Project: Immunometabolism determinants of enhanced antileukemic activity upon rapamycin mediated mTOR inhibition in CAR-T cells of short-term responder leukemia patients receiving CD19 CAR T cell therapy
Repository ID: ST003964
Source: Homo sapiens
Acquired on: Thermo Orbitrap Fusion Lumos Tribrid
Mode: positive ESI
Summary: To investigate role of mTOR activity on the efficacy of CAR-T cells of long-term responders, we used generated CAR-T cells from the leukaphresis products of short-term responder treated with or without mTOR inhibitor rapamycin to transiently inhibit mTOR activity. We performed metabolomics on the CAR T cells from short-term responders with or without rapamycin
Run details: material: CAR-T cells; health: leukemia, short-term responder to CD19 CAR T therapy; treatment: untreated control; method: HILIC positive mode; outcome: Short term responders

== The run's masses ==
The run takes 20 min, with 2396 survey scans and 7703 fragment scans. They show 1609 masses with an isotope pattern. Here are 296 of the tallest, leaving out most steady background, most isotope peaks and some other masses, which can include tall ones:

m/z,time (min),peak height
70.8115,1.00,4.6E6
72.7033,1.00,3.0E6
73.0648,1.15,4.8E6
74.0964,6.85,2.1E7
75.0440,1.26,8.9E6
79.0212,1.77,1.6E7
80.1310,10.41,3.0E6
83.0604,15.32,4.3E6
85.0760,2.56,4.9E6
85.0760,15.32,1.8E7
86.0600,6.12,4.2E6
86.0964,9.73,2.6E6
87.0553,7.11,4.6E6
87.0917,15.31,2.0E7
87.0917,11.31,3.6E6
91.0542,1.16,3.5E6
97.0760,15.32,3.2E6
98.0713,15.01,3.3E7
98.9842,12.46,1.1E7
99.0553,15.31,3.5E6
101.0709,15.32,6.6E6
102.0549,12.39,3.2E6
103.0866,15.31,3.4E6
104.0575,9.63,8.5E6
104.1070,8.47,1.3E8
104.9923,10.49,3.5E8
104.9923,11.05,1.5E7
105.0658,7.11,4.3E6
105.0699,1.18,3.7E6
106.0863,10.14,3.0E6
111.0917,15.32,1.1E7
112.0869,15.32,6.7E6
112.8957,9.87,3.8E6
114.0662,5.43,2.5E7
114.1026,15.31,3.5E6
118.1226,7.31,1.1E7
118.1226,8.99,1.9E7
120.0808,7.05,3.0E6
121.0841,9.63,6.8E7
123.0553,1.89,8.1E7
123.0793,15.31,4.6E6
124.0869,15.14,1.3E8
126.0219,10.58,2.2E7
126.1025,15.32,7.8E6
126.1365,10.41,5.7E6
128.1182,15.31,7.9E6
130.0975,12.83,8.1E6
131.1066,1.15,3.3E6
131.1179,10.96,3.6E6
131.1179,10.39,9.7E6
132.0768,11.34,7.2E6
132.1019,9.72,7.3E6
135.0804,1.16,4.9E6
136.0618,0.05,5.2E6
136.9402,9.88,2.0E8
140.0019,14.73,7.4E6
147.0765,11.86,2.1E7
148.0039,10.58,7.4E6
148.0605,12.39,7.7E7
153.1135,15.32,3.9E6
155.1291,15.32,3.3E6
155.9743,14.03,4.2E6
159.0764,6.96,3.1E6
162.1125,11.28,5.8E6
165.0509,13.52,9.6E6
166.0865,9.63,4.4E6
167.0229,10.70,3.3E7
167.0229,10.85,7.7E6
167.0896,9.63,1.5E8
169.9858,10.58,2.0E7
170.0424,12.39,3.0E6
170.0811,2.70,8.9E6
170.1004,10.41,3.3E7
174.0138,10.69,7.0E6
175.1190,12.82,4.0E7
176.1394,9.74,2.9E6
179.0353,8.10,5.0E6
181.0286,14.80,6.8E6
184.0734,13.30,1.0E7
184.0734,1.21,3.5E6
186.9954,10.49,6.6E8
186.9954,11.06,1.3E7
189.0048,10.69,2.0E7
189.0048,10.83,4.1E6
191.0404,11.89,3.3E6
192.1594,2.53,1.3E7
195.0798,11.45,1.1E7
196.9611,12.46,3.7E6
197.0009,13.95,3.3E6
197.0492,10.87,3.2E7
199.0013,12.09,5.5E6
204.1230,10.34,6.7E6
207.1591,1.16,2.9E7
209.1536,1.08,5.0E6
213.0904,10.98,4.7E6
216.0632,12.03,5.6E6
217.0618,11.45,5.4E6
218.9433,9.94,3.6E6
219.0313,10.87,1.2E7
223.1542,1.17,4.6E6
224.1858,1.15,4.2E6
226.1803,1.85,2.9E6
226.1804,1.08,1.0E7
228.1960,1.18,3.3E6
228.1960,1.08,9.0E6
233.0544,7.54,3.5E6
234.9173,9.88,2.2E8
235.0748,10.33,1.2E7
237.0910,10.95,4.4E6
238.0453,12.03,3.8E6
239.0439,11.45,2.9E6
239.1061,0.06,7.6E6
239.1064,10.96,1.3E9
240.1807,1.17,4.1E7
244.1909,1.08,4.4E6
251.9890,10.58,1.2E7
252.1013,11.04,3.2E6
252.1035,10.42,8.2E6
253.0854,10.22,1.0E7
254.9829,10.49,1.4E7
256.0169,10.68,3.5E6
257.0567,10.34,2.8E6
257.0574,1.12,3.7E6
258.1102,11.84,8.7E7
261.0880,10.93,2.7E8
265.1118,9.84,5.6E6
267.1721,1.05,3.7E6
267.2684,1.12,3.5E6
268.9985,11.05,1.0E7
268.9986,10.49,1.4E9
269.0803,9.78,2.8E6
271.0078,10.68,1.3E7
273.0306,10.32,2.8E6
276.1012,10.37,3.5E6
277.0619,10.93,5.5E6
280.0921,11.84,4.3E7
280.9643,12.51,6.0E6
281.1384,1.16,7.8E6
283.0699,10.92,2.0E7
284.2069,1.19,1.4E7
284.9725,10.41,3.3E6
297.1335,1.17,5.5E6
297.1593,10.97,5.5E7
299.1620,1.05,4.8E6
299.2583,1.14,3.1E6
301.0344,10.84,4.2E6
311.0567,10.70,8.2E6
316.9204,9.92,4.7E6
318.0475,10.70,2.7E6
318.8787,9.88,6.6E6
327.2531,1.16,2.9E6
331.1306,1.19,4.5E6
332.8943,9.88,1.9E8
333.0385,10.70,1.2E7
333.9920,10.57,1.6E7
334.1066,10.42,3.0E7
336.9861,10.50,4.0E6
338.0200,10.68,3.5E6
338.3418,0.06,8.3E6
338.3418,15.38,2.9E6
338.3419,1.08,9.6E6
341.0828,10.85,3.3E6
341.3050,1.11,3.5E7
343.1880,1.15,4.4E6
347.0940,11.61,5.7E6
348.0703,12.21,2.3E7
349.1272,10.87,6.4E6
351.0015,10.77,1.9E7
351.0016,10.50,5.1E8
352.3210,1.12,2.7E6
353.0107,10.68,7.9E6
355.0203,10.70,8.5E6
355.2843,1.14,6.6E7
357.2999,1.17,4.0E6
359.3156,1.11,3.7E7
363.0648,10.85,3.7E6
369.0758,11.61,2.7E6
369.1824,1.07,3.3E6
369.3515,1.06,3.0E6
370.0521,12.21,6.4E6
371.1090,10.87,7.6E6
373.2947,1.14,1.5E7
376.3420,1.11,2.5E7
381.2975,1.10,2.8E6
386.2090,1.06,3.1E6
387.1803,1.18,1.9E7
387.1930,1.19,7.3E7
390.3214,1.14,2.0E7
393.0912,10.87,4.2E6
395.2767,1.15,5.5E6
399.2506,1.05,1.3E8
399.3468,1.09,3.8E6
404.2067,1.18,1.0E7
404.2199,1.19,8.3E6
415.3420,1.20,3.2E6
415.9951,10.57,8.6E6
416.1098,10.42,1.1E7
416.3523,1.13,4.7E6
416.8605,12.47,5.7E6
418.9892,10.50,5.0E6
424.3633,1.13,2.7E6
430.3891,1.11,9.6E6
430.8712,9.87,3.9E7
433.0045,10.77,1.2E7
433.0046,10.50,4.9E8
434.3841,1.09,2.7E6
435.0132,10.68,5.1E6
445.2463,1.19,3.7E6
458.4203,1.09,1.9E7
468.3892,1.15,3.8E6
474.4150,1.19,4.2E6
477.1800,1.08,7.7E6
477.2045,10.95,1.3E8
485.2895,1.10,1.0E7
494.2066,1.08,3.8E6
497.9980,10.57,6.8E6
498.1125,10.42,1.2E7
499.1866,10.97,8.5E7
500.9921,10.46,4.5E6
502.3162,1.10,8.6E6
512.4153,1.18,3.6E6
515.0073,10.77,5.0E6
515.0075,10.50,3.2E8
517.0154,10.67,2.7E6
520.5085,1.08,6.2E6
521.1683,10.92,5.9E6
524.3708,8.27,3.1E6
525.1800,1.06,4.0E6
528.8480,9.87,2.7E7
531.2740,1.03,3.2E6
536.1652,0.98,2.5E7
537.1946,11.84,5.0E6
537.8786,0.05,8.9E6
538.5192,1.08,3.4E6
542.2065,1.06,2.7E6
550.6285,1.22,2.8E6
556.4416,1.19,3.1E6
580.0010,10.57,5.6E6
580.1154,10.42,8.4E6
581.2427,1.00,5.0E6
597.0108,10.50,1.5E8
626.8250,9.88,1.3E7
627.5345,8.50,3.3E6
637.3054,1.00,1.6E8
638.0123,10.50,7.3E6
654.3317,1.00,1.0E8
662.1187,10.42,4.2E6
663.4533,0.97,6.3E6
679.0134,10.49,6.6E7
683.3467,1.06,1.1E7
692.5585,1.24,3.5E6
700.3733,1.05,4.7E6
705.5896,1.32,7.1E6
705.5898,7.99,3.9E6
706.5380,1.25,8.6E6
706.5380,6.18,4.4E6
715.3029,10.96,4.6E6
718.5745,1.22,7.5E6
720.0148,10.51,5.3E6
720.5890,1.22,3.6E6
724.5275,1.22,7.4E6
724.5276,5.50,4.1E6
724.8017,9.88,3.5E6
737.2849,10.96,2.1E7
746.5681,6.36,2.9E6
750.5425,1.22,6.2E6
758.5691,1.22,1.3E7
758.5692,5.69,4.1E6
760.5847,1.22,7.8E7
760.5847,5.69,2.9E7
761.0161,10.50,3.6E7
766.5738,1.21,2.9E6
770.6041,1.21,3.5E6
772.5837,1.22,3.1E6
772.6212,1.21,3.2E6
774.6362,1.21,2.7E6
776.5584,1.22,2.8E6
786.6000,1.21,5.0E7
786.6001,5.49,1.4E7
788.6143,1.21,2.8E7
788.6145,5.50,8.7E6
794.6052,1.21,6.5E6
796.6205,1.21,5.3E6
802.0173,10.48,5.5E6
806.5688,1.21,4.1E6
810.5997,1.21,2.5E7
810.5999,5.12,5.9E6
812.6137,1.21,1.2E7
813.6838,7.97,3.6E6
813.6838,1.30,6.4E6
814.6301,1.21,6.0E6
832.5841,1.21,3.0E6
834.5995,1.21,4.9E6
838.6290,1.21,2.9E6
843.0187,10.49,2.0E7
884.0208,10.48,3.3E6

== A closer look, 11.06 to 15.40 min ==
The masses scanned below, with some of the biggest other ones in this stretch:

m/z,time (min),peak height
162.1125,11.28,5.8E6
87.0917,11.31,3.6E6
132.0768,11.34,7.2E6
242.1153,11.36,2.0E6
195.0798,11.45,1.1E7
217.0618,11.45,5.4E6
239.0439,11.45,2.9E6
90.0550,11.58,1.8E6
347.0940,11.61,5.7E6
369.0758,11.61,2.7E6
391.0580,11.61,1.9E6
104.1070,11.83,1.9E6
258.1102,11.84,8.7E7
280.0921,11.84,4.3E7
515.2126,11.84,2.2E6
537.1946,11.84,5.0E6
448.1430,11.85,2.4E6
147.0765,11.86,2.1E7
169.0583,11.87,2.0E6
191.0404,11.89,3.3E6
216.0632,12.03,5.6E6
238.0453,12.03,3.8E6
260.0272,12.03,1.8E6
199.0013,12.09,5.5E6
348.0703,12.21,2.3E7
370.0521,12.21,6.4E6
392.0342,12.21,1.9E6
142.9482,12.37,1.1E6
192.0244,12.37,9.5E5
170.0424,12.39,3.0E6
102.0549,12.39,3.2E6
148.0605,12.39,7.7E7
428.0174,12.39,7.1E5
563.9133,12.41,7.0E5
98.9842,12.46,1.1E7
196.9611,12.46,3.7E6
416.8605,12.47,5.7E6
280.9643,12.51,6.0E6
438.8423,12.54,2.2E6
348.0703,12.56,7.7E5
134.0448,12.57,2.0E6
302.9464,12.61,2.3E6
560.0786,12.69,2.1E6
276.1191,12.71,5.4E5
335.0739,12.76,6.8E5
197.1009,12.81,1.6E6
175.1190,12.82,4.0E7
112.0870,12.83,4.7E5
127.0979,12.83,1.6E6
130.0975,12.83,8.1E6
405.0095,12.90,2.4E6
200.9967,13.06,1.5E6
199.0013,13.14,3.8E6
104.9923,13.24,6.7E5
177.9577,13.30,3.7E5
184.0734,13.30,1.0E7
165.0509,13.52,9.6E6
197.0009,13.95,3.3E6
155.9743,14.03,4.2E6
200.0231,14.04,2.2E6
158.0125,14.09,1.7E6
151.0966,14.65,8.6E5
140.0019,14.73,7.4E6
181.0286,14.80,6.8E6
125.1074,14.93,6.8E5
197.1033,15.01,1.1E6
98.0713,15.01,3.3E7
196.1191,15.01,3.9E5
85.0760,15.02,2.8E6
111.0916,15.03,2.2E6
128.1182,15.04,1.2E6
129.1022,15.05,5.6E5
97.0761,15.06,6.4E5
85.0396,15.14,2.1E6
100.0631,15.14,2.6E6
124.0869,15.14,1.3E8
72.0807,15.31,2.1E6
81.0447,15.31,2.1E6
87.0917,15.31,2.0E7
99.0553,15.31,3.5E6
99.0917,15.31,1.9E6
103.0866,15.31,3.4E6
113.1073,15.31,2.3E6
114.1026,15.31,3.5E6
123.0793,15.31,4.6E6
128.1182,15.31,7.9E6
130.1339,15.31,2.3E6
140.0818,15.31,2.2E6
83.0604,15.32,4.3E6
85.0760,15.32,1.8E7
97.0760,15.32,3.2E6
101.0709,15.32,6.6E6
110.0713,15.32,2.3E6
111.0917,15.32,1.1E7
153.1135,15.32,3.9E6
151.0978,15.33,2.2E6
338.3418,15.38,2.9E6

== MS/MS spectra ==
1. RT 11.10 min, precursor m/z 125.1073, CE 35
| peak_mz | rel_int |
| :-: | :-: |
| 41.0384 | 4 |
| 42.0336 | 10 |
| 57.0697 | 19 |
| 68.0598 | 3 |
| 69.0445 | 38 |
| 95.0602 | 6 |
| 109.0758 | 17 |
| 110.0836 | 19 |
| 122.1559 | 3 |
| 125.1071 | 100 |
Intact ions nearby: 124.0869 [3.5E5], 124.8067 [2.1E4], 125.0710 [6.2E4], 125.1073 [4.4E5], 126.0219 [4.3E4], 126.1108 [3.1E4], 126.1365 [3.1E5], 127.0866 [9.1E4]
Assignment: Composition C7H13N2+; not identified further. Estimated probability 1.00. Class: Azoles.
Fragment ions: 125.1071 C7H13N2+ (precursor); 109.0758 C6H9N2+ (loss of CH4); 95.0602 C5H7N2+ (loss of C2H6); 69.0445 C3H5N2+ (loss of C4H8); 57.0697 C4H9+ (loss of C3H4N2); 42.0336 C2H4N+ (loss of C5H9N); 41.0384 C3H5+ (loss of C4H8N2)

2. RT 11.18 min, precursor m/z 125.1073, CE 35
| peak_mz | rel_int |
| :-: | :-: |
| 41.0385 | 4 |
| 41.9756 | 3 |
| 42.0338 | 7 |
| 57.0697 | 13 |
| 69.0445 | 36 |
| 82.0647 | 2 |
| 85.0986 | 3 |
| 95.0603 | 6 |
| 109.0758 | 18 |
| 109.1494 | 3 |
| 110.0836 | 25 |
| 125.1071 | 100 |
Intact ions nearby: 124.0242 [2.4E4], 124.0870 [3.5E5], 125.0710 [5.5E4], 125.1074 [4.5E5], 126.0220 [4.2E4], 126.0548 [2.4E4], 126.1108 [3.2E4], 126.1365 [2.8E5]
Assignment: Composition C7H13N2+; not identified further. Estimated probability 1.00. Class: Azoles.
Fragment ions: 125.1071 C7H13N2+ (precursor); 109.0758 C6H9N2+ (loss of CH4); 95.0603 C5H7N2+ (loss of C2H6); 82.0647 C5H8N+ (loss of C2H5N); 69.0445 C3H5N2+ (loss of C4H8); 57.0697 C4H9+ (loss of C3H4N2); 42.0338 C2H4N+ (loss of C5H9N); 41.0385 C3H5+ (loss of C4H8N2)

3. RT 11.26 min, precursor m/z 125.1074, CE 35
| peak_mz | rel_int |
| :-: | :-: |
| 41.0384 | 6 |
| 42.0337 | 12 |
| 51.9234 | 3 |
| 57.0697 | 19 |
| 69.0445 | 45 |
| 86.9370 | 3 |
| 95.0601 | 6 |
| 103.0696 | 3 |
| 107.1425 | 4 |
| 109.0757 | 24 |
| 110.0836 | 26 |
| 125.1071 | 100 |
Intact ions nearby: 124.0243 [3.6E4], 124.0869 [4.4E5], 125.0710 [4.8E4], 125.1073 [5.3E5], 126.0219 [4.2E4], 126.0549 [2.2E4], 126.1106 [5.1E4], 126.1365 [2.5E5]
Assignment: Composition C7H13N2+; not identified further. Estimated probability 1.00. Class: Azoles.
Fragment ions: 125.1071 C7H13N2+ (precursor); 109.0757 C6H9N2+ (loss of CH4); 95.0601 C5H7N2+ (loss of C2H6); 69.0445 C3H5N2+ (loss of C4H8); 57.0697 C4H9+ (loss of C3H4N2); 42.0337 C2H4N+ (loss of C5H9N); 41.0384 C3H5+ (loss of C4H8N2)

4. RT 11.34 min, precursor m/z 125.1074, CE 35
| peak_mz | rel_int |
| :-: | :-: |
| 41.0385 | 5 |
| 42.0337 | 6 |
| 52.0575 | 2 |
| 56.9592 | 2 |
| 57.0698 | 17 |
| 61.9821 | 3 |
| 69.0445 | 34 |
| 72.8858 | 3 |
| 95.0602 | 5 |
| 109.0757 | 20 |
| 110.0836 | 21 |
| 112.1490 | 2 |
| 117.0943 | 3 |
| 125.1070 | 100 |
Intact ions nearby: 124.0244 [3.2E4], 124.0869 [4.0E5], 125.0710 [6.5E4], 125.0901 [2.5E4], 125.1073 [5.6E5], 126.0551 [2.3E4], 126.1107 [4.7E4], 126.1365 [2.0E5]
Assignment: Composition C7H13N2+; not identified further. Estimated probability 1.00. Class: Azoles.
Fragment ions: 125.1070 C7H13N2+ (precursor); 109.0757 C6H9N2+ (loss of CH4); 95.0602 C5H7N2+ (loss of C2H6); 69.0445 C3H5N2+ (loss of C4H8); 57.0698 C4H9+ (loss of C3H4N2); 42.0337 C2H4N+ (loss of C5H9N); 41.0385 C3H5+ (loss of C4H8N2)

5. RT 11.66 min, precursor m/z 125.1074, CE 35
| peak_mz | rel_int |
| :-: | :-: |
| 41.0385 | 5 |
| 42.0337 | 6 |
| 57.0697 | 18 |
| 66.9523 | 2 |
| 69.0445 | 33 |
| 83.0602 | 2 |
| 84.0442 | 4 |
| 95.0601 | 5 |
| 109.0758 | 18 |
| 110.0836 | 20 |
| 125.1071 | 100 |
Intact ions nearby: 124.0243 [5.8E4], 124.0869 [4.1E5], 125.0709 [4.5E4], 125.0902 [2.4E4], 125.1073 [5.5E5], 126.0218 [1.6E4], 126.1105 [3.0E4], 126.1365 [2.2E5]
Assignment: Composition C7H13N2+; not identified further. Estimated probability 1.00. Class: Azoles.
Fragment ions: 125.1071 C7H13N2+ (precursor); 109.0758 C6H9N2+ (loss of CH4); 95.0601 C5H7N2+ (loss of C2H6); 83.0602 C4H7N2+ (loss of C3H6); 69.0445 C3H5N2+ (loss of C4H8); 57.0697 C4H9+ (loss of C3H4N2); 42.0337 C2H4N+ (loss of C5H9N); 41.0385 C3H5+ (loss of C4H8N2)

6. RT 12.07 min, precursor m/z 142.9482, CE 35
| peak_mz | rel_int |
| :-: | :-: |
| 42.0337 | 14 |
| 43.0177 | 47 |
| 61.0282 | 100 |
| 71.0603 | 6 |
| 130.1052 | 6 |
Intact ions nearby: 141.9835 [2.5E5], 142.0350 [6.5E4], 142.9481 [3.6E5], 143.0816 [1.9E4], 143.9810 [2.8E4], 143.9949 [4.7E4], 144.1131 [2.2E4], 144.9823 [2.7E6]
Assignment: No formula scored well. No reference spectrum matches.

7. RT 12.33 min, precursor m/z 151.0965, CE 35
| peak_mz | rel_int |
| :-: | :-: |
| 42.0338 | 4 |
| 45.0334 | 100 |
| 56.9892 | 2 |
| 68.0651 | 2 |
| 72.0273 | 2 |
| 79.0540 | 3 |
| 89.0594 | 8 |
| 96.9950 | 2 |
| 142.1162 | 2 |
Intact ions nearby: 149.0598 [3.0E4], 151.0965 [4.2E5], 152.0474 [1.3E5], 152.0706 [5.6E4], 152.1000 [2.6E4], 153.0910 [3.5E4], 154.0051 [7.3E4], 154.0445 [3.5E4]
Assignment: [M+H]+ of C6H14O4; best candidate, uncertain: Triethylene glycol, OCCOCCOCCO. Estimated probability 0.56. Class: Organooxygen compounds.
Fragment ions: 89.0594 C4H9O2+ (loss of C2H6O2); 45.0334 C2H5O+
Possible structures for C6H14O4 [M+H]+ (probability): Triethylene glycol, OCCOCCOCCO: 0.56; other: 0.44

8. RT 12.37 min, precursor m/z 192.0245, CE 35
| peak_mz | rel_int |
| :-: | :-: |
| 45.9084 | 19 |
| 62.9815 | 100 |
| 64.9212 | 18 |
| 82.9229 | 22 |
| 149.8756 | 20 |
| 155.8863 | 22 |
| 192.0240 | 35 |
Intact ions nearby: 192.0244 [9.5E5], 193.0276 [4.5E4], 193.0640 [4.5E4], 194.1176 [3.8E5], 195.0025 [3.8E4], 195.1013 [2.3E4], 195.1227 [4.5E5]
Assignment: Reads as inorganic or metal-containing ion. Estimated probability 0.65.

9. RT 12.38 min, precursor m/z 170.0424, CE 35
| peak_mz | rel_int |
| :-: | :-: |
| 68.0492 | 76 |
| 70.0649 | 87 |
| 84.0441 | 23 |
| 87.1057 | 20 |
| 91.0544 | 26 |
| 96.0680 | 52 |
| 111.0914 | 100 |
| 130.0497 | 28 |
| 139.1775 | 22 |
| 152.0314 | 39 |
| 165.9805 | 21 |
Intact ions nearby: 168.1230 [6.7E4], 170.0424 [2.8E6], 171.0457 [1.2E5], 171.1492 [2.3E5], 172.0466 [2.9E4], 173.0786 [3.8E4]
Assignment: Composition C5H9NNaO4+; not identified further. Estimated probability 0.93. Class: Carboxylic acids and derivatives.
Fragment ions: 152.0314 C5H7NNaO3+ (loss of H2O); 130.0497 C5H8NO3+ (loss of HNaO); 84.0441 C4H6NO+ (loss of CH3NaO3); 68.0492 C4H6N+

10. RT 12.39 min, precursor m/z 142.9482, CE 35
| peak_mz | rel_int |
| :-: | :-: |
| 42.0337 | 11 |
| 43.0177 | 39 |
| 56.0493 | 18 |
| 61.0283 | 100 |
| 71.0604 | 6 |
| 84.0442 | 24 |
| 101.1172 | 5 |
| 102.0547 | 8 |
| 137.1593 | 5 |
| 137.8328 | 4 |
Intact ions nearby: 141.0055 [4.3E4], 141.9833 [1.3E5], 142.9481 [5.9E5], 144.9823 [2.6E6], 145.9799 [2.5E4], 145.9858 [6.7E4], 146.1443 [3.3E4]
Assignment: No formula scored well. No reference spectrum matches.

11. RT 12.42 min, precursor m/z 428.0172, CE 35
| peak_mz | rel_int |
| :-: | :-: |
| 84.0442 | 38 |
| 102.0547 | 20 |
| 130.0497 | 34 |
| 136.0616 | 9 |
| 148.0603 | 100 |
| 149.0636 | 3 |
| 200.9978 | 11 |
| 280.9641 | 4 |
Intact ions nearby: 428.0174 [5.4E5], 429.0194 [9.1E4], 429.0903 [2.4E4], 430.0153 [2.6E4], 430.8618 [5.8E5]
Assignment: By mass alone: 148.0603 C5H10NO4+, 136.0616 C5H6N5+, 130.0497 C5H8NO3+, 102.0547 C4H8NO2+, 84.0442 C4H6NO+. Often a marker: 84.0442 (glutamate or glutamine fragment); isomers are possible. No formula scored well. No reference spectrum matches.

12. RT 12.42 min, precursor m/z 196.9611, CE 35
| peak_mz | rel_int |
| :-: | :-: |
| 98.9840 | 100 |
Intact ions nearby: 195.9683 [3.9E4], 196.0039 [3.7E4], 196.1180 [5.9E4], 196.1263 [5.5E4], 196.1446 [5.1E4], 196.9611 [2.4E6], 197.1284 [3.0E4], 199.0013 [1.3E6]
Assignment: Reads as inorganic or metal-containing ion. Estimated probability 0.80.

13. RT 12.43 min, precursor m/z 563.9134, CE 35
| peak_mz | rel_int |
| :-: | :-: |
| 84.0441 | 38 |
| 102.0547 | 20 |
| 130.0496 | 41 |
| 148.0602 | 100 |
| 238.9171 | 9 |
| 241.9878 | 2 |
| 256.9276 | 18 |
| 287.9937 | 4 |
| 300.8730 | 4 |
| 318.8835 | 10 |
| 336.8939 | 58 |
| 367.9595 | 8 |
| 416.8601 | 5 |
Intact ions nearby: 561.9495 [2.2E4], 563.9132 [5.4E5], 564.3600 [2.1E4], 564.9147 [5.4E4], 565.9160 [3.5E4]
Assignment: By mass alone: 148.0602 C5H10NO4+, 130.0496 C5H8NO3+, 102.0547 C4H8NO2+, 84.0441 C4H6NO+. Often a marker: 84.0441 (glutamate or glutamine fragment); isomers are possible. No formula scored well. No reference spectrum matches.

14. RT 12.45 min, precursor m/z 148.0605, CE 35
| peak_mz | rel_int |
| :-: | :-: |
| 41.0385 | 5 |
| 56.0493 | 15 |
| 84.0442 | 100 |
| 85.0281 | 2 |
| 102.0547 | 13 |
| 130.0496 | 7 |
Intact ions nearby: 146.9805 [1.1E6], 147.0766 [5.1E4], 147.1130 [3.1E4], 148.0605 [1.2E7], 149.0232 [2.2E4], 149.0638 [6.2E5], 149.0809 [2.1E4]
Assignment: Comes out with scan 9, and the two masses fit one molecule, C5H9NO4, as [M+Na]+ there and [M+H]+ here. glutamic acid, C5H9NO4, [M+H]+, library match (level 2). SMILES NC(CCC(=O)O)C(=O)O. Class: Carboxylic acids and derivatives.
Fragment ions: 130.0496 C5H8NO3+ (loss of H2O); 102.0547 C4H8NO2+ (loss of CH2O2); 85.0281 C4H5O2+ (loss of CH5NO2); 84.0442 C4H6NO+ (loss of CH2O2 + H2O); 56.0493 C3H6N+ (loss of C2H4O4)

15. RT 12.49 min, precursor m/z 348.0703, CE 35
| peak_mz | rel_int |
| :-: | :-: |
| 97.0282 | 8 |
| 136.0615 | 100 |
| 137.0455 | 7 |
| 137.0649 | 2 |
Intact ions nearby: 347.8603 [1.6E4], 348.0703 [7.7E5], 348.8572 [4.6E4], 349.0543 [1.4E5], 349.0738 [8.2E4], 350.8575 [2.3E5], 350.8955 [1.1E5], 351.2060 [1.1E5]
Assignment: Likely adenosine 5'-monophosphate, Nc1ncnc2c1ncn2C1OC(COP(=O)(O)O)C(O)C1O (C10H14N5O7P, [M+H]+). Estimated probability 0.79. Class: Purine nucleotides.
Fragment ions: 137.0455 C5H5N4O+; 136.0615 C5H6N5+ protonated adenine; 97.0282 C5H5O2+
Possible structures for C10H14N5O7P [M+H]+ (probability): adenosine 5'-monophosphate, Nc1ncnc2c1ncn2C1OC(COP(=O)(O)O)C(O)C1O: 0.79; 2'-Adenylic acid, Nc1ncnc2c1ncn2C1OC(CO)C(O)C1OP(=O)(O)O: 0.05; 3'-AMP, Nc1ncnc2c1ncn2C1OC(CO)C(OP(=O)(O)O)C1O: 0.04; 7-(5-O-phosphono-ribofuranosyl)-7H-purin-2-amine, N=c1nc2ncn(C3OC(COP(=O)(O)O)C(O)C3O)c2c[nH]1: 0.03; other: 0.09

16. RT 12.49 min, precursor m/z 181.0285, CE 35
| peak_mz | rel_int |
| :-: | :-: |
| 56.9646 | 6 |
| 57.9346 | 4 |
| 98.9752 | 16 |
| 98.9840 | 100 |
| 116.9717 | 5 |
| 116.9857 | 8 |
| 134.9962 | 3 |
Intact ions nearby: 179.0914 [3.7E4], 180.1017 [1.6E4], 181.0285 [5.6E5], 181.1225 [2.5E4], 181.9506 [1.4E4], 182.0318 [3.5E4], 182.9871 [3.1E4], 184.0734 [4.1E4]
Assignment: Reads as inorganic or metal-containing ion. Estimated probability 0.80.

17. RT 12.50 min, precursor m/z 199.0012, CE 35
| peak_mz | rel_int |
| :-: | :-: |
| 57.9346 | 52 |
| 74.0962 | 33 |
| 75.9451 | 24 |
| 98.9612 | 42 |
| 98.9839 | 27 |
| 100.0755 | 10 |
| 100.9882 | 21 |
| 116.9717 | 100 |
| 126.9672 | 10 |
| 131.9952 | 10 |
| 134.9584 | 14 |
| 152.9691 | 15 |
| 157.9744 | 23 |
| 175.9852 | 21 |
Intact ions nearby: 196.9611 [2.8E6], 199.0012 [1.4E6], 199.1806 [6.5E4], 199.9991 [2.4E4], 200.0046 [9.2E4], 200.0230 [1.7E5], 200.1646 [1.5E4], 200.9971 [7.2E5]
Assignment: Reads as inorganic or metal-containing ion. Estimated probability 0.80.

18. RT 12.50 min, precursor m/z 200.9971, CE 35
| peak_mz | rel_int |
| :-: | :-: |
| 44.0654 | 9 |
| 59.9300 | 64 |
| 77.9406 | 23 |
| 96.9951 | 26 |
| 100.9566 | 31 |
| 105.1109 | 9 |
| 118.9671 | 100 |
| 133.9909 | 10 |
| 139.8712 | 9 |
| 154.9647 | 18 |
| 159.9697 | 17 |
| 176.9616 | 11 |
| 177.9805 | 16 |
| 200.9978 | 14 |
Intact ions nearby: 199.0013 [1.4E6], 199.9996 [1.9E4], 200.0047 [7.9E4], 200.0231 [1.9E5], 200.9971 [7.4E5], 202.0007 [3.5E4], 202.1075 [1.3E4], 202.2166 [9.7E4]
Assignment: Reads as inorganic or metal-containing ion. Estimated probability 0.80.

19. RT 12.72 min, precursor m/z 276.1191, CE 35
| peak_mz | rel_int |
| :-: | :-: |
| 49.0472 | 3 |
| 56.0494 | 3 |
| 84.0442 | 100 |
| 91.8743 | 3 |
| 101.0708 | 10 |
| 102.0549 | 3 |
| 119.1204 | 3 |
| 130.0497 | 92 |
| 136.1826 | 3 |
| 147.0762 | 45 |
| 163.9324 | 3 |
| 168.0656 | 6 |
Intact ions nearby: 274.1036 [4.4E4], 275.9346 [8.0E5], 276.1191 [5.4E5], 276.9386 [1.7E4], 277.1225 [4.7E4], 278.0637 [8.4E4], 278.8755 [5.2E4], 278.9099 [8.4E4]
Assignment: Composition C10H18N3O6+; not identified further. Estimated probability 1.00. Class: Carboxylic acids and derivatives.
Fragment ions: 168.0656 C8H10NO3+; 147.0762 C5H11N2O3+; 130.0497 C5H8NO3+; 101.0708 C4H9N2O+; 84.0442 C4H6NO+

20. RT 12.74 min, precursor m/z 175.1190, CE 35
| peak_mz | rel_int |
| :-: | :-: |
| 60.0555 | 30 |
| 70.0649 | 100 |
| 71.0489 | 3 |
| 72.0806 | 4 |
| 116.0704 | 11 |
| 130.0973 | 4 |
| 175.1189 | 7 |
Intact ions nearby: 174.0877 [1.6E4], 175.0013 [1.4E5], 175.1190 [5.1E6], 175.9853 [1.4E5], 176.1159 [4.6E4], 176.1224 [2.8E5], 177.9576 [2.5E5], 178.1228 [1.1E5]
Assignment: Arginine, C6H14N4O2, [M+H]+, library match (level 2). SMILES N=C(N)NCCCC(N)C(=O)O. (Carboxylic acids and derivatives).
Fragment ions: 175.1189 C6H15N4O2+ (precursor); 130.0973 C5H12N3O+ (loss of CH3NO); 116.0704 C5H10NO2+ from *CCCC(N)C(=O)O; 72.0806 C4H10N+; 71.0489 C4H7O+; 70.0649 C4H8N+

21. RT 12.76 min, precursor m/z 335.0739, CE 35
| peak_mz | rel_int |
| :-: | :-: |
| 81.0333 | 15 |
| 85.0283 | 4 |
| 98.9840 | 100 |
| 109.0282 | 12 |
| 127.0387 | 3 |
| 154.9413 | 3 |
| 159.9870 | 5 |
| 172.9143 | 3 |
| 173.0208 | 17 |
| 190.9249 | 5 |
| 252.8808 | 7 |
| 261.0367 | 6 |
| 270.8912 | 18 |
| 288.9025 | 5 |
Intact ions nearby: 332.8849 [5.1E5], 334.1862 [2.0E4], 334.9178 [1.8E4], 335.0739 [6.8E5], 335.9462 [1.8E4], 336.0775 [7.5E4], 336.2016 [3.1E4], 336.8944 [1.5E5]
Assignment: Likely formula C9H19O11P ([M+H]+, ion C9H20O11P+). Estimated probability 0.96. Class: Glycerophospholipids.
Fragment ions: 261.0367 C6H14O9P+ (loss of C3H6O2); 173.0208 C3H10O6P+; 109.0282 C6H5O2+; 98.9840 H4O4P+; 81.0333 C5H5O+
Possible structures for C9H19O11P [M+H]+ (probability): Glycerylphosphoinositol, O=P(O)(OCC(O)CO)OC1C(O)C(O)C(O)C(O)C1O: 0.39; O=P(O)(OCC(O)CO)OC1OC(CO)C(O)C(O)C1O: 0.04; O=P(O)(OC(CO)CO)OC1C(O)C(O)C(O)C(O)C1O (in silico): 0.03; other: 0.54

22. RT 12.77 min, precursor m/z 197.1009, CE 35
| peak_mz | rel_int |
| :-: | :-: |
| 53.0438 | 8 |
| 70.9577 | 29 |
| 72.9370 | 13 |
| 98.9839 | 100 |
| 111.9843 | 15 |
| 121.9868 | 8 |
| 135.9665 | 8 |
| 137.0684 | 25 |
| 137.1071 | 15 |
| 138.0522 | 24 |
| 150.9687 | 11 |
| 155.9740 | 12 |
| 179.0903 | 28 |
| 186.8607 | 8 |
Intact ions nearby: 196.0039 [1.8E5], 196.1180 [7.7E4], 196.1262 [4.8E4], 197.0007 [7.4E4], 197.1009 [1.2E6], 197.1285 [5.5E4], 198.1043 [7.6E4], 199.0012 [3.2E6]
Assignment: Appears at about the same time as scan 20, and the two masses fit one molecule, C6H14N4O2, as [M+H]+ there and [M+Na]+ here. That would make the ion C6H14N4NaO2+.
Fragment ions: 179.0903 C6H12N4NaO+ (loss of H2O); 138.0522 C5H9NNaO2+ (loss of CH5N3); 137.0684 C5H10N2NaO+ (loss of CH4N2O)
Possible structures for C6H14N4O2 [M+Na]+ (probability): Arginine, NC(N)=NCCCC(N)C(=O)O: 0.38; other: 0.62

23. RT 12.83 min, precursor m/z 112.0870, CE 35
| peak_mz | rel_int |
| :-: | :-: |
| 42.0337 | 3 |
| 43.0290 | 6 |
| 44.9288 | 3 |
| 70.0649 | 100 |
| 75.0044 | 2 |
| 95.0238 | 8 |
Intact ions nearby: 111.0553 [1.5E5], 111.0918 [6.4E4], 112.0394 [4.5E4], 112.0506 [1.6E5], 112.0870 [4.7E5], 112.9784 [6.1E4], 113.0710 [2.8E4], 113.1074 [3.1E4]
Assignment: Likely formula C5H9N3 ([M+H]+, ion C5H10N3+). Estimated probability 0.99.
Fragment ions: 70.0649 C4H8N+ (loss of CH2N2)
Possible structures for C5H9N3 [M+H]+ (probability): 2,5-dihydropyrrole-1-carboximidamide, N=C(N)N1CC=CC1: 0.16; 6-methyl-4,5-dihydropyrimidin-2-amine, CC1=NC(N)=NCC1: 0.06; other: 0.78

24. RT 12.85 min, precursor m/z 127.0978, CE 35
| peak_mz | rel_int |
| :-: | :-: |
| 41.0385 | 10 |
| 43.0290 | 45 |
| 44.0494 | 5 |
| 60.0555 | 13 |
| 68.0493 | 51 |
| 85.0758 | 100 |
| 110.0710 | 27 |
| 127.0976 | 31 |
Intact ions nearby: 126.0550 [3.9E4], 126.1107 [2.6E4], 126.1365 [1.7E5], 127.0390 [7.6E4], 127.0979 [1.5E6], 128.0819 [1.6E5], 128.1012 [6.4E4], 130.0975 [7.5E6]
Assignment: Likely formula C5H10N4 ([M+H]+, ion C5H11N4+). Estimated probability 0.98. Class: Organonitrogen compounds.
Fragment ions: 127.0976 C5H11N4+ (precursor); 110.0710 C5H8N3+ (loss of NH3); 85.0758 C4H9N2+ (loss of CH2N2); 68.0493 C4H6N+ (loss of CH5N3); 44.0494 C2H6N+ (loss of C3H5N3); 41.0385 C3H5+ (loss of C2H6N4)
Possible structures for C5H10N4 [M+H]+ (probability): 2-(3-cyanopropyl)guanidine, N#CCCCN=C(N)N: 0.50; CC1CC=NN1C(=N)N (in silico): 0.03; other: 0.47

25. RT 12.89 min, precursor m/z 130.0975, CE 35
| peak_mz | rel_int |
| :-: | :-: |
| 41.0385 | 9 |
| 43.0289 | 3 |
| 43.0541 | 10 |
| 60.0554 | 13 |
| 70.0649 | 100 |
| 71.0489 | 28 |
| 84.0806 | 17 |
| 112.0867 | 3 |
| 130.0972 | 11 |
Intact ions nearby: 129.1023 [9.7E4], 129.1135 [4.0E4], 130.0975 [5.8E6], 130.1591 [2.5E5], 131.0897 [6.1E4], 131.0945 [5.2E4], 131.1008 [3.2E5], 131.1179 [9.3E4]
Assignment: Composition C5H12N3O+; not identified further. Possibly formed in the source. Estimated probability 0.99.
Fragment ions: 130.0972 C5H12N3O+ (precursor); 71.0489 C4H7O+ (loss of CH5N3); 70.0649 C4H8N+ (loss of CH4N2O); 43.0541 C3H7+ (loss of C2H5N3O); 41.0385 C3H5+ (loss of C2H7N3O)

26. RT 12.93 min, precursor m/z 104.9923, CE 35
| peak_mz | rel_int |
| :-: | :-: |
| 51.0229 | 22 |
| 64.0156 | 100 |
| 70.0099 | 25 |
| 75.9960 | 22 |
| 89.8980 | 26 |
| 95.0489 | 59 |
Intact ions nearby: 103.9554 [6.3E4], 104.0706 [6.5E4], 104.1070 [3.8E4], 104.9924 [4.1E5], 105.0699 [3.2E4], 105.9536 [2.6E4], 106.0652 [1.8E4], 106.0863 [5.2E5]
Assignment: No formula scored well. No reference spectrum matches.

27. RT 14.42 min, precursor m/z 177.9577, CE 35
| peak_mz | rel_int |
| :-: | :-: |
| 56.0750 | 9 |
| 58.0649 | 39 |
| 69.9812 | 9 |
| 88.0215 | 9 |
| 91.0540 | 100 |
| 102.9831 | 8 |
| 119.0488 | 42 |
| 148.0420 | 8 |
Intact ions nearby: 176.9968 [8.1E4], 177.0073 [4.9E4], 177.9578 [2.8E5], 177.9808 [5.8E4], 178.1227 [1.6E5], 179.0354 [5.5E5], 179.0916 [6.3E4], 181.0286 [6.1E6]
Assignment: No formula scored well. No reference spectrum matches.

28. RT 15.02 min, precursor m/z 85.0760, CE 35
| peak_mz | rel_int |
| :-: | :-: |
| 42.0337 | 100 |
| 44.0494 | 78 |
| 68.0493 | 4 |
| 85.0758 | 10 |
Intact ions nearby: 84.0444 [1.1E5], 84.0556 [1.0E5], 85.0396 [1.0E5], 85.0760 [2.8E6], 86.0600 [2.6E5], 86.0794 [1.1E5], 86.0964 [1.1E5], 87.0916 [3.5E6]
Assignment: Composition C4H9N2+; not identified further. Estimated probability 0.98.
Fragment ions: 85.0758 C4H9N2+ (precursor); 44.0494 C2H6N+ (loss of C2H3N); 42.0337 C2H4N+ (loss of C2H5N)

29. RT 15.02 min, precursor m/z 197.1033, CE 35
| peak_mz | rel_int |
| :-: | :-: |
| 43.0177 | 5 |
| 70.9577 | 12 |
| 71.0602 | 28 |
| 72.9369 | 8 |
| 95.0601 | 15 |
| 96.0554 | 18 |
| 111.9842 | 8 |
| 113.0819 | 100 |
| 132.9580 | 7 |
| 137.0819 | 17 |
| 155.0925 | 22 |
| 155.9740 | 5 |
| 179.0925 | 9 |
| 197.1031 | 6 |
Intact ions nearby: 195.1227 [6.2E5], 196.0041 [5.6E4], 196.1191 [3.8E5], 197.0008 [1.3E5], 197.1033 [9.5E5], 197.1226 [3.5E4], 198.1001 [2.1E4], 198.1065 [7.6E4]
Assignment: Likely formula C8H12N4O2 ([M+H]+, ion C8H13N4O2+). Estimated probability 0.98.
Fragment ions: 197.1031 C8H13N4O2+ (precursor); 179.0925 C8H11N4O+ (loss of H2O); 155.0925 C6H11N4O+ (loss of C2H2O); 137.0819 C6H9N4+ (loss of C2H4O2); 113.0819 C4H9N4+ (loss of C4H4O2); 96.0554 C4H6N3+; 95.0601 C5H7N2+; 71.0602 C3H7N2+; 43.0177 C2H3O+

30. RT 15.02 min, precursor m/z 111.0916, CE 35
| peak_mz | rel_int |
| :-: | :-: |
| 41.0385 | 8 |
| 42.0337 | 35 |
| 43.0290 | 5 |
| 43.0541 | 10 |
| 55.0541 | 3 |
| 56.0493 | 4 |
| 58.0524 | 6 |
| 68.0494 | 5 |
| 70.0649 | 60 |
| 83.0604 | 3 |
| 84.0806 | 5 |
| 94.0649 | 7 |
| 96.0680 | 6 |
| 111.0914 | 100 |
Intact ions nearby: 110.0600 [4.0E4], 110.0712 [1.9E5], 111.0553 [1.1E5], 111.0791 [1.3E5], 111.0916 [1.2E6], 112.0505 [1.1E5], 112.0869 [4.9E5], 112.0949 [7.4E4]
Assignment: Composition C6H11N2+; not identified further. Estimated probability 1.00.
Fragment ions: 111.0914 C6H11N2+ (precursor); 94.0649 C6H8N+ (loss of NH3); 84.0806 C5H10N+ (loss of HCN); 83.0604 C4H7N2+ (loss of C2H4); 70.0649 C4H8N+ (loss of C2H3N); 68.0494 C4H6N+ (loss of C2H5N); 56.0493 C3H6N+ (loss of C3H5N); 55.0541 C4H7+ (loss of C2H4N2); 43.0541 C3H7+ (loss of C3H4N2); 42.0337 C2H4N+ (loss of C4H7N); 41.0385 C3H5+ (loss of C3H6N2)

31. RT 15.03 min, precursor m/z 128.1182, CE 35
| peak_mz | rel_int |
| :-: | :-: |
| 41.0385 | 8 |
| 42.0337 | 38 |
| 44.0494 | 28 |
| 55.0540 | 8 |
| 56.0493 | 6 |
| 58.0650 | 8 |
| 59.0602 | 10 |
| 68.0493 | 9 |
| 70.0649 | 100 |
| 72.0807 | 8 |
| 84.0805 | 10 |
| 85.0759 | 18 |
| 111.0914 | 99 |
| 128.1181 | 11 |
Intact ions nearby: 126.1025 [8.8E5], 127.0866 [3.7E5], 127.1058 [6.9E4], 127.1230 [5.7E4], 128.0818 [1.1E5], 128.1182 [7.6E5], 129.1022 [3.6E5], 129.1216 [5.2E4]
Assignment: Likely formula C6H13N3 ([M+H]+, ion C6H14N3+). Estimated probability 0.98.
Fragment ions: 128.1181 C6H14N3+ (precursor); 111.0914 C6H11N2+ (loss of NH3); 85.0759 C4H9N2+ (loss of C2H5N); 84.0805 C5H10N+ (loss of CH4N2); 72.0807 C4H10N+ (loss of C2H4N2); 70.0649 C4H8N+ (loss of C2H6N2); 68.0493 C4H6N+ (loss of C2H8N2); 59.0602 C2H7N2+ (loss of C4H7N); 58.0650 C3H8N+ (loss of C3H6N2); 56.0493 C3H6N+ (loss of C3H8N2); 55.0540 C4H7+ (loss of C2H7N3); 44.0494 C2H6N+ (loss of C4H8N2); 42.0337 C2H4N+ (loss of C4H10N2); 41.0385 C3H5+ (loss of C3H9N3)

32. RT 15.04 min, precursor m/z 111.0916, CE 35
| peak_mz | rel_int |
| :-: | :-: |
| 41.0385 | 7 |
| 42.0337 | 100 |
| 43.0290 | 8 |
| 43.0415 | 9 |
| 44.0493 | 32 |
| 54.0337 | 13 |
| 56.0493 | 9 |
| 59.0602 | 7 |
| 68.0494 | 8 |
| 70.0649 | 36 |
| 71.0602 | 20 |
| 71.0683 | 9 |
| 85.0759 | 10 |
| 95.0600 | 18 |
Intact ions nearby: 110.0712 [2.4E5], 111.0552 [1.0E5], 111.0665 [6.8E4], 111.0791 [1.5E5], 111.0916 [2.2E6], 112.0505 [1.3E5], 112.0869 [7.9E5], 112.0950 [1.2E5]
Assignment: Composition C6H11N2+; not identified further. Estimated probability 0.98.
Fragment ions: 95.0600 C5H7N2+ (loss of CH4); 85.0759 C4H9N2+ (loss of C2H2); 71.0602 C3H7N2+ (loss of C3H4); 70.0649 C4H8N+ (loss of C2H3N); 68.0494 C4H6N+ (loss of C2H5N); 59.0602 C2H7N2+ (loss of C4H4); 56.0493 C3H6N+ (loss of C3H5N); 54.0337 C3H4N+ (loss of C3H7N); 44.0493 C2H6N+ (loss of C4H5N); 42.0337 C2H4N+ (loss of C4H7N); 41.0385 C3H5+ (loss of C3H6N2)

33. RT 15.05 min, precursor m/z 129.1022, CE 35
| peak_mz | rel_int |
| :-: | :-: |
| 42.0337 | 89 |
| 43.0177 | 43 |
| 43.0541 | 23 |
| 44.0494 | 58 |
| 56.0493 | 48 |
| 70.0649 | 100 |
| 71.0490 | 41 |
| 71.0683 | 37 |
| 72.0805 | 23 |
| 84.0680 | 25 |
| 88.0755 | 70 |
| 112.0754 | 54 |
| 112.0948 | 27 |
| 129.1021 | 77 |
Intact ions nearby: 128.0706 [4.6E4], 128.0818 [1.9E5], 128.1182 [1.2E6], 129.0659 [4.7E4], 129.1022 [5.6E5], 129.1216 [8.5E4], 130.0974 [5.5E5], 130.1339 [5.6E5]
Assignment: Composition C6H13N2O+; not identified further. Estimated probability 0.99.
Fragment ions: 129.1021 C6H13N2O+ (precursor); 112.0754 C6H10NO+ (loss of NH3); 88.0755 C4H10NO+ (loss of C2H3N); 72.0805 C4H10N+ (loss of C2H3NO); 71.0490 C4H7O+ (loss of C2H6N2); 70.0649 C4H8N+ (loss of C2H5NO); 56.0493 C3H6N+ (loss of C3H7NO); 44.0494 C2H6N+ (loss of C4H7NO); 43.0541 C3H7+ (loss of C3H6N2O); 43.0177 C2H3O+ (loss of C4H10N2); 42.0337 C2H4N+ (loss of C4H9NO)

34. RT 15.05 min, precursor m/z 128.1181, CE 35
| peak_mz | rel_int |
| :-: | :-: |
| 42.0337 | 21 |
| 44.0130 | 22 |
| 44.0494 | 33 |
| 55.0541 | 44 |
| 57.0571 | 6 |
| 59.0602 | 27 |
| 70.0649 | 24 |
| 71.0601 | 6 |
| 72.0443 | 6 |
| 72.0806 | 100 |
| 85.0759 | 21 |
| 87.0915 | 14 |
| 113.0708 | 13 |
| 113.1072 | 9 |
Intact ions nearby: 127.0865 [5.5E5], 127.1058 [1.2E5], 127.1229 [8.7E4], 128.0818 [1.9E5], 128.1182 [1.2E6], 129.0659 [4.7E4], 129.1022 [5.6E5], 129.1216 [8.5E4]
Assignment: Composition C6H14N3+; not identified further. Estimated probability 0.95.
Fragment ions: 87.0915 C4H11N2+ (loss of C2H3N); 85.0759 C4H9N2+ (loss of C2H5N); 72.0806 C4H10N+ (loss of C2H4N2); 71.0601 C3H7N2+ (loss of C3H7N); 70.0649 C4H8N+ (loss of C2H6N2); 59.0602 C2H7N2+ (loss of C4H7N); 55.0541 C4H7+ (loss of C2H7N3); 44.0494 C2H6N+ (loss of C4H8N2); 42.0337 C2H4N+ (loss of C4H10N2)
Possible structures for C6H13N3 [M+H]+ (probability): 5-methyl-3-propan-2-yl-2,3-dihydro-1H-1,2,4-triazole, CC1=NC(C(C)C)NN1: 0.16; CC1=NC(C)C(C)NN1 (in silico): 0.09; other: 0.75

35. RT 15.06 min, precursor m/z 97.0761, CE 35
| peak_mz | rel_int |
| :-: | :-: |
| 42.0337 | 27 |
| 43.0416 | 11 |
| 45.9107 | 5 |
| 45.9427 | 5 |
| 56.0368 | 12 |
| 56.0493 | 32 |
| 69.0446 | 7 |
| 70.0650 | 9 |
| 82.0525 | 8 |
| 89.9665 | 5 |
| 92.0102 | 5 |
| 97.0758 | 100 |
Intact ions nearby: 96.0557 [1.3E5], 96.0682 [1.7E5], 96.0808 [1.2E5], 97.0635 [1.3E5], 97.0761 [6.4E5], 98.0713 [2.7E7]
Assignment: Composition C5H9N2+; not identified further. Estimated probability 0.99.
Fragment ions: 97.0758 C5H9N2+ (precursor); 70.0650 C4H8N+ (loss of HCN); 69.0446 C3H5N2+ (loss of C2H4); 56.0493 C3H6N+ (loss of C2H3N); 42.0337 C2H4N+ (loss of C3H5N)
Possible structures for C5H9N2 [M]+ (probability): 1-propyl-1,3-diazet-1-ium, CCC[N+]1=CN=C1: 0.14; other: 0.86

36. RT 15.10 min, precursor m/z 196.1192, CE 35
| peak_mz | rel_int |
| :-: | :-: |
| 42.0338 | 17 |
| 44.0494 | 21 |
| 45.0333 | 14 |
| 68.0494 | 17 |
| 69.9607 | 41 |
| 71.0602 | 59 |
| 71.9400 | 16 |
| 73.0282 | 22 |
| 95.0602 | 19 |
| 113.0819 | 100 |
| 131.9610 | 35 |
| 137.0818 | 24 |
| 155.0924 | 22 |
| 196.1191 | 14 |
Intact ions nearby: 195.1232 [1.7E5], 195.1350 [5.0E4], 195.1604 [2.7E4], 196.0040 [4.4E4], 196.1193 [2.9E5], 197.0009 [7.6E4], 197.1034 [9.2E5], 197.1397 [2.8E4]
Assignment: Composition C8H14N5O+; not identified further. This ion alone may not settle the call. Estimated probability 0.96.
Fragment ions: 196.1191 C8H14N5O+ (precursor); 155.0924 C6H11N4O+ (loss of C2H3N); 137.0818 C6H9N4+ (loss of C2H5NO); 113.0819 C4H9N4+ (loss of C4H5NO); 95.0602 C5H7N2+; 71.0602 C3H7N2+; 68.0494 C4H6N+; 45.0333 C2H5O+; 44.0494 C2H6N+; 42.0338 C2H4N+

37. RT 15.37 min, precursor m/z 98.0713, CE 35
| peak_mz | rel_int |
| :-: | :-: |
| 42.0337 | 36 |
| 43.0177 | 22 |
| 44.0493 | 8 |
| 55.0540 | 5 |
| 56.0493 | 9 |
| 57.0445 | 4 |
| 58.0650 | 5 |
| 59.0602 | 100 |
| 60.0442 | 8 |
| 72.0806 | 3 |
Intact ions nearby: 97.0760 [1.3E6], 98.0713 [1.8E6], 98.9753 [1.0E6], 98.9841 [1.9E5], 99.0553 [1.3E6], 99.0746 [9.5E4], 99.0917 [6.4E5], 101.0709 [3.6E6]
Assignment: Ion formula probably C4H8N3+. Estimated probability 0.76.
Fragment ions: 59.0602 C2H7N2+ (loss of C2HN); 58.0650 C3H8N+ (loss of CN2); 56.0493 C3H6N+ (loss of CH2N2); 44.0493 C2H6N+ (loss of C2H2N2); 42.0337 C2H4N+ (loss of C2H4N2)

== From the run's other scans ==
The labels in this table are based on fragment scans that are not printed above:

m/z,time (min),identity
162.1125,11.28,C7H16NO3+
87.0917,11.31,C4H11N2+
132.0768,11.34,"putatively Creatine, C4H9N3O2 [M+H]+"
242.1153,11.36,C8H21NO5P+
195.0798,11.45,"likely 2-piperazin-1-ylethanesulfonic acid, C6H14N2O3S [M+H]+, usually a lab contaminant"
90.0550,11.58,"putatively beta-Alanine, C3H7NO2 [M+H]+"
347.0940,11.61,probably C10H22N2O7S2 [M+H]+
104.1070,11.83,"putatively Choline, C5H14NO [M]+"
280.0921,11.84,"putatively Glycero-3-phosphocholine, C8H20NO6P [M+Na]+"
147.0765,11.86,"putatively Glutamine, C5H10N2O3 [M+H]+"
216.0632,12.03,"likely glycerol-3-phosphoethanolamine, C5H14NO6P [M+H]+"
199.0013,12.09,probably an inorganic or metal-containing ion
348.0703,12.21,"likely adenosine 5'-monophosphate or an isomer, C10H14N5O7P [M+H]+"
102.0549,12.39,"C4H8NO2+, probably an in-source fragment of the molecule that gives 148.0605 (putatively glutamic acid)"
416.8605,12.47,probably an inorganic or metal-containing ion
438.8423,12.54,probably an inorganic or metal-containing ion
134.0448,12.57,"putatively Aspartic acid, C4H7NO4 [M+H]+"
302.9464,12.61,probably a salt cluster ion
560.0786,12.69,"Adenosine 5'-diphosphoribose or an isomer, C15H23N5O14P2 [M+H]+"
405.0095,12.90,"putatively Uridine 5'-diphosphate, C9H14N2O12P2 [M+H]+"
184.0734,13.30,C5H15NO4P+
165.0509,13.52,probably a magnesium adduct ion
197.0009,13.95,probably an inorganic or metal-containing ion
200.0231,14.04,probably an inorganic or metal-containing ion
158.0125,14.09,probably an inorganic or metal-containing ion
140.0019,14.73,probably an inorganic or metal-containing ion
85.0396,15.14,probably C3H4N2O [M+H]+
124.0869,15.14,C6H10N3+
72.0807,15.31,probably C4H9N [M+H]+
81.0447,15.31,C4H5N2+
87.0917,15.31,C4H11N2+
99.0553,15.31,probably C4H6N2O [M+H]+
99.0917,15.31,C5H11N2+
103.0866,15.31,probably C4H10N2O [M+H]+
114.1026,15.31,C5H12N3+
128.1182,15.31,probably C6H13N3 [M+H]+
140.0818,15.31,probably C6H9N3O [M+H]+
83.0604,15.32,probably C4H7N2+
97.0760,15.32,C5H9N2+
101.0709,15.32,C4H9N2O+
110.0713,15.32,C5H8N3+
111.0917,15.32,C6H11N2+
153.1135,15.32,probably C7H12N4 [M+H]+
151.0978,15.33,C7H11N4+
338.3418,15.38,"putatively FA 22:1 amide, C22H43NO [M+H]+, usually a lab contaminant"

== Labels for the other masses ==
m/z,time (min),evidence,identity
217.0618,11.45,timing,"probably [M+Na]+ of the molecule that gives 195.0798 (likely 2-piperazin-1-ylethanesulfonic acid), usually a lab contaminant"
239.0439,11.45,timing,"probably [M+2Na-H]+ of the molecule that gives 195.0798 (likely 2-piperazin-1-ylethanesulfonic acid), usually a lab contaminant"
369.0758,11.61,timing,probably [M+Na]+ of the molecule that gives 347.0940 (C10H22N2O7S2)
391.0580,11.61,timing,probably [M+2Na-H]+ of the molecule that gives 347.0940 (C10H22N2O7S2)
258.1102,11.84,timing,probably [M+H]+ of the molecule that gives 280.0921 (putatively Glycero-3-phosphocholine)
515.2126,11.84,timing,probably [2M+H]+ of the molecule that gives 280.0921 (putatively Glycero-3-phosphocholine)
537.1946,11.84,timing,probably [2M+Na]+ of the molecule that gives 280.0921 (putatively Glycero-3-phosphocholine)
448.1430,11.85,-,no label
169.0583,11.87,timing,probably [M+Na]+ of the molecule that gives 147.0765 (putatively Glutamine)
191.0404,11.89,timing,probably [M+2Na-H]+ of the molecule that gives 147.0765 (putatively Glutamine)
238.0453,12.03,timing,probably [M+Na]+ of the molecule that gives 216.0632 (likely glycerol-3-phosphoethanolamine)
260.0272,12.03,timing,probably [M+2Na-H]+ of the molecule that gives 216.0632 (likely glycerol-3-phosphoethanolamine)
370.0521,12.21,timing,probably [M+Na]+ of the molecule that gives 348.0703 (likely adenosine 5'-monophosphate or an isomer)
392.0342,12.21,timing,probably [M+2Na-H]+ of the molecule that gives 348.0703 (likely adenosine 5'-monophosphate or an isomer)
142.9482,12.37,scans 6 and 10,no label
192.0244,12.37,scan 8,probably an inorganic or metal-containing ion
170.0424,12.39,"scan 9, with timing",probably [M+Na]+ of the molecule that gives 148.0605 (putatively glutamic acid)
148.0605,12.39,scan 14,"putatively glutamic acid, C5H9NO4 [M+H]+"
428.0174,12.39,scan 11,no label
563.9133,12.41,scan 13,no label
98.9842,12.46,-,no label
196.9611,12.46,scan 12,probably an inorganic or metal-containing ion
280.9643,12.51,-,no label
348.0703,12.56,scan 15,"likely adenosine 5'-monophosphate, C10H14N5O7P [M+H]+"
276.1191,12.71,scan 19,C10H18N3O6+
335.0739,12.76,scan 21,probably C9H19O11P [M+H]+
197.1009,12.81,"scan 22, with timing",probably [M+Na]+ of the molecule that gives 175.1190 (putatively Arginine)
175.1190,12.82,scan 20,"putatively Arginine, C6H14N4O2 [M+H]+"
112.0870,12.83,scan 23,probably C5H9N3 [M+H]+
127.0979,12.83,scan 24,probably C5H10N4 [M+H]+
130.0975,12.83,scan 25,C5H12N3O+
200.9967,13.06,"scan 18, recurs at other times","probably an inorganic or metal-containing ion (perhaps background, or a peak's tail)"
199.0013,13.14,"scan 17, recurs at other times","probably an inorganic or metal-containing ion (perhaps background, or a peak's tail)"
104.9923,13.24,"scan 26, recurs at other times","no label (perhaps background, or a peak's tail)"
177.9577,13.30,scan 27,no label
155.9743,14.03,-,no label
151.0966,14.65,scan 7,"tentatively Triethylene glycol, C6H14O4 [M+H]+, usually a lab contaminant"
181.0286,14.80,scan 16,probably an inorganic or metal-containing ion
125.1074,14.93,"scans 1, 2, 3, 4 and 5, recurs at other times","C7H13N2+ (perhaps background, or a peak's tail)"
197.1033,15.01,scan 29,probably C8H12N4O2 [M+H]+
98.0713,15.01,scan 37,tentatively C4H8N3+
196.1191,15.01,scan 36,probably C8H14N5O+
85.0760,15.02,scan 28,C4H9N2+
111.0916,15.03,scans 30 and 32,C6H11N2+
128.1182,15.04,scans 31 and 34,probably C6H13N3 [M+H]+
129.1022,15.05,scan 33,C6H13N2O+
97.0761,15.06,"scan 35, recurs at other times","C5H9N2+ (perhaps background, or a peak's tail)"
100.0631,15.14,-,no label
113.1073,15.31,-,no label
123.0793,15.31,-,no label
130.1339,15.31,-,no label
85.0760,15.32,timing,probably [M+H-H2O]+ of the molecule that gives 103.0866 (C4H10N2O)

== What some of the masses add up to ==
- At 11.45 min, 3 masses probably come from one molecule, likely 2-piperazin-1-ylethanesulfonic acid (C6H14N2O3S), usually a lab contaminant: 195.0798 [M+H]+, 217.0618 [M+Na]+ and 239.0439 [M+2Na-H]+.
- At 11.61 min, 3 masses probably come from one molecule, C10H22N2O7S2: 347.0940 [M+H]+, 369.0758 [M+Na]+ and 391.0580 [M+2Na-H]+.
- At 11.84 min, 4 masses probably come from one molecule, putatively Glycero-3-phosphocholine (C8H20NO6P): 280.0921 [M+Na]+, 258.1102 [M+H]+, 515.2126 [2M+H]+ and 537.1946 [2M+Na]+.
- At 11.86 min, 3 masses probably come from one molecule, putatively Glutamine (C5H10N2O3): 147.0765 [M+H]+, 169.0583 [M+Na]+ and 191.0404 [M+2Na-H]+.
- At 12.03 min, 3 masses probably come from one molecule, likely glycerol-3-phosphoethanolamine (C5H14NO6P): 216.0632 [M+H]+, 238.0453 [M+Na]+ and 260.0272 [M+2Na-H]+.
- At 12.21 min, 3 masses probably come from one molecule, likely adenosine 5'-monophosphate or an isomer (C10H14N5O7P): 348.0703 [M+H]+, 370.0521 [M+Na]+ and 392.0342 [M+2Na-H]+.
- At 12.39 min, 3 masses probably come from one molecule, putatively glutamic acid (C5H9NO4): 148.0605 [M+H]+, 170.0424 [M+Na]+ and 102.0549 fragment.
- At 12.82 min, 2 masses probably come from one molecule, putatively Arginine (C6H14N4O2): 175.1190 [M+H]+ and 197.1009 [M+Na]+.
- At 15.31 min, 2 masses probably come from one molecule, C4H10N2O: 103.0866 [M+H]+ and 85.0760 [M+H-H2O]+.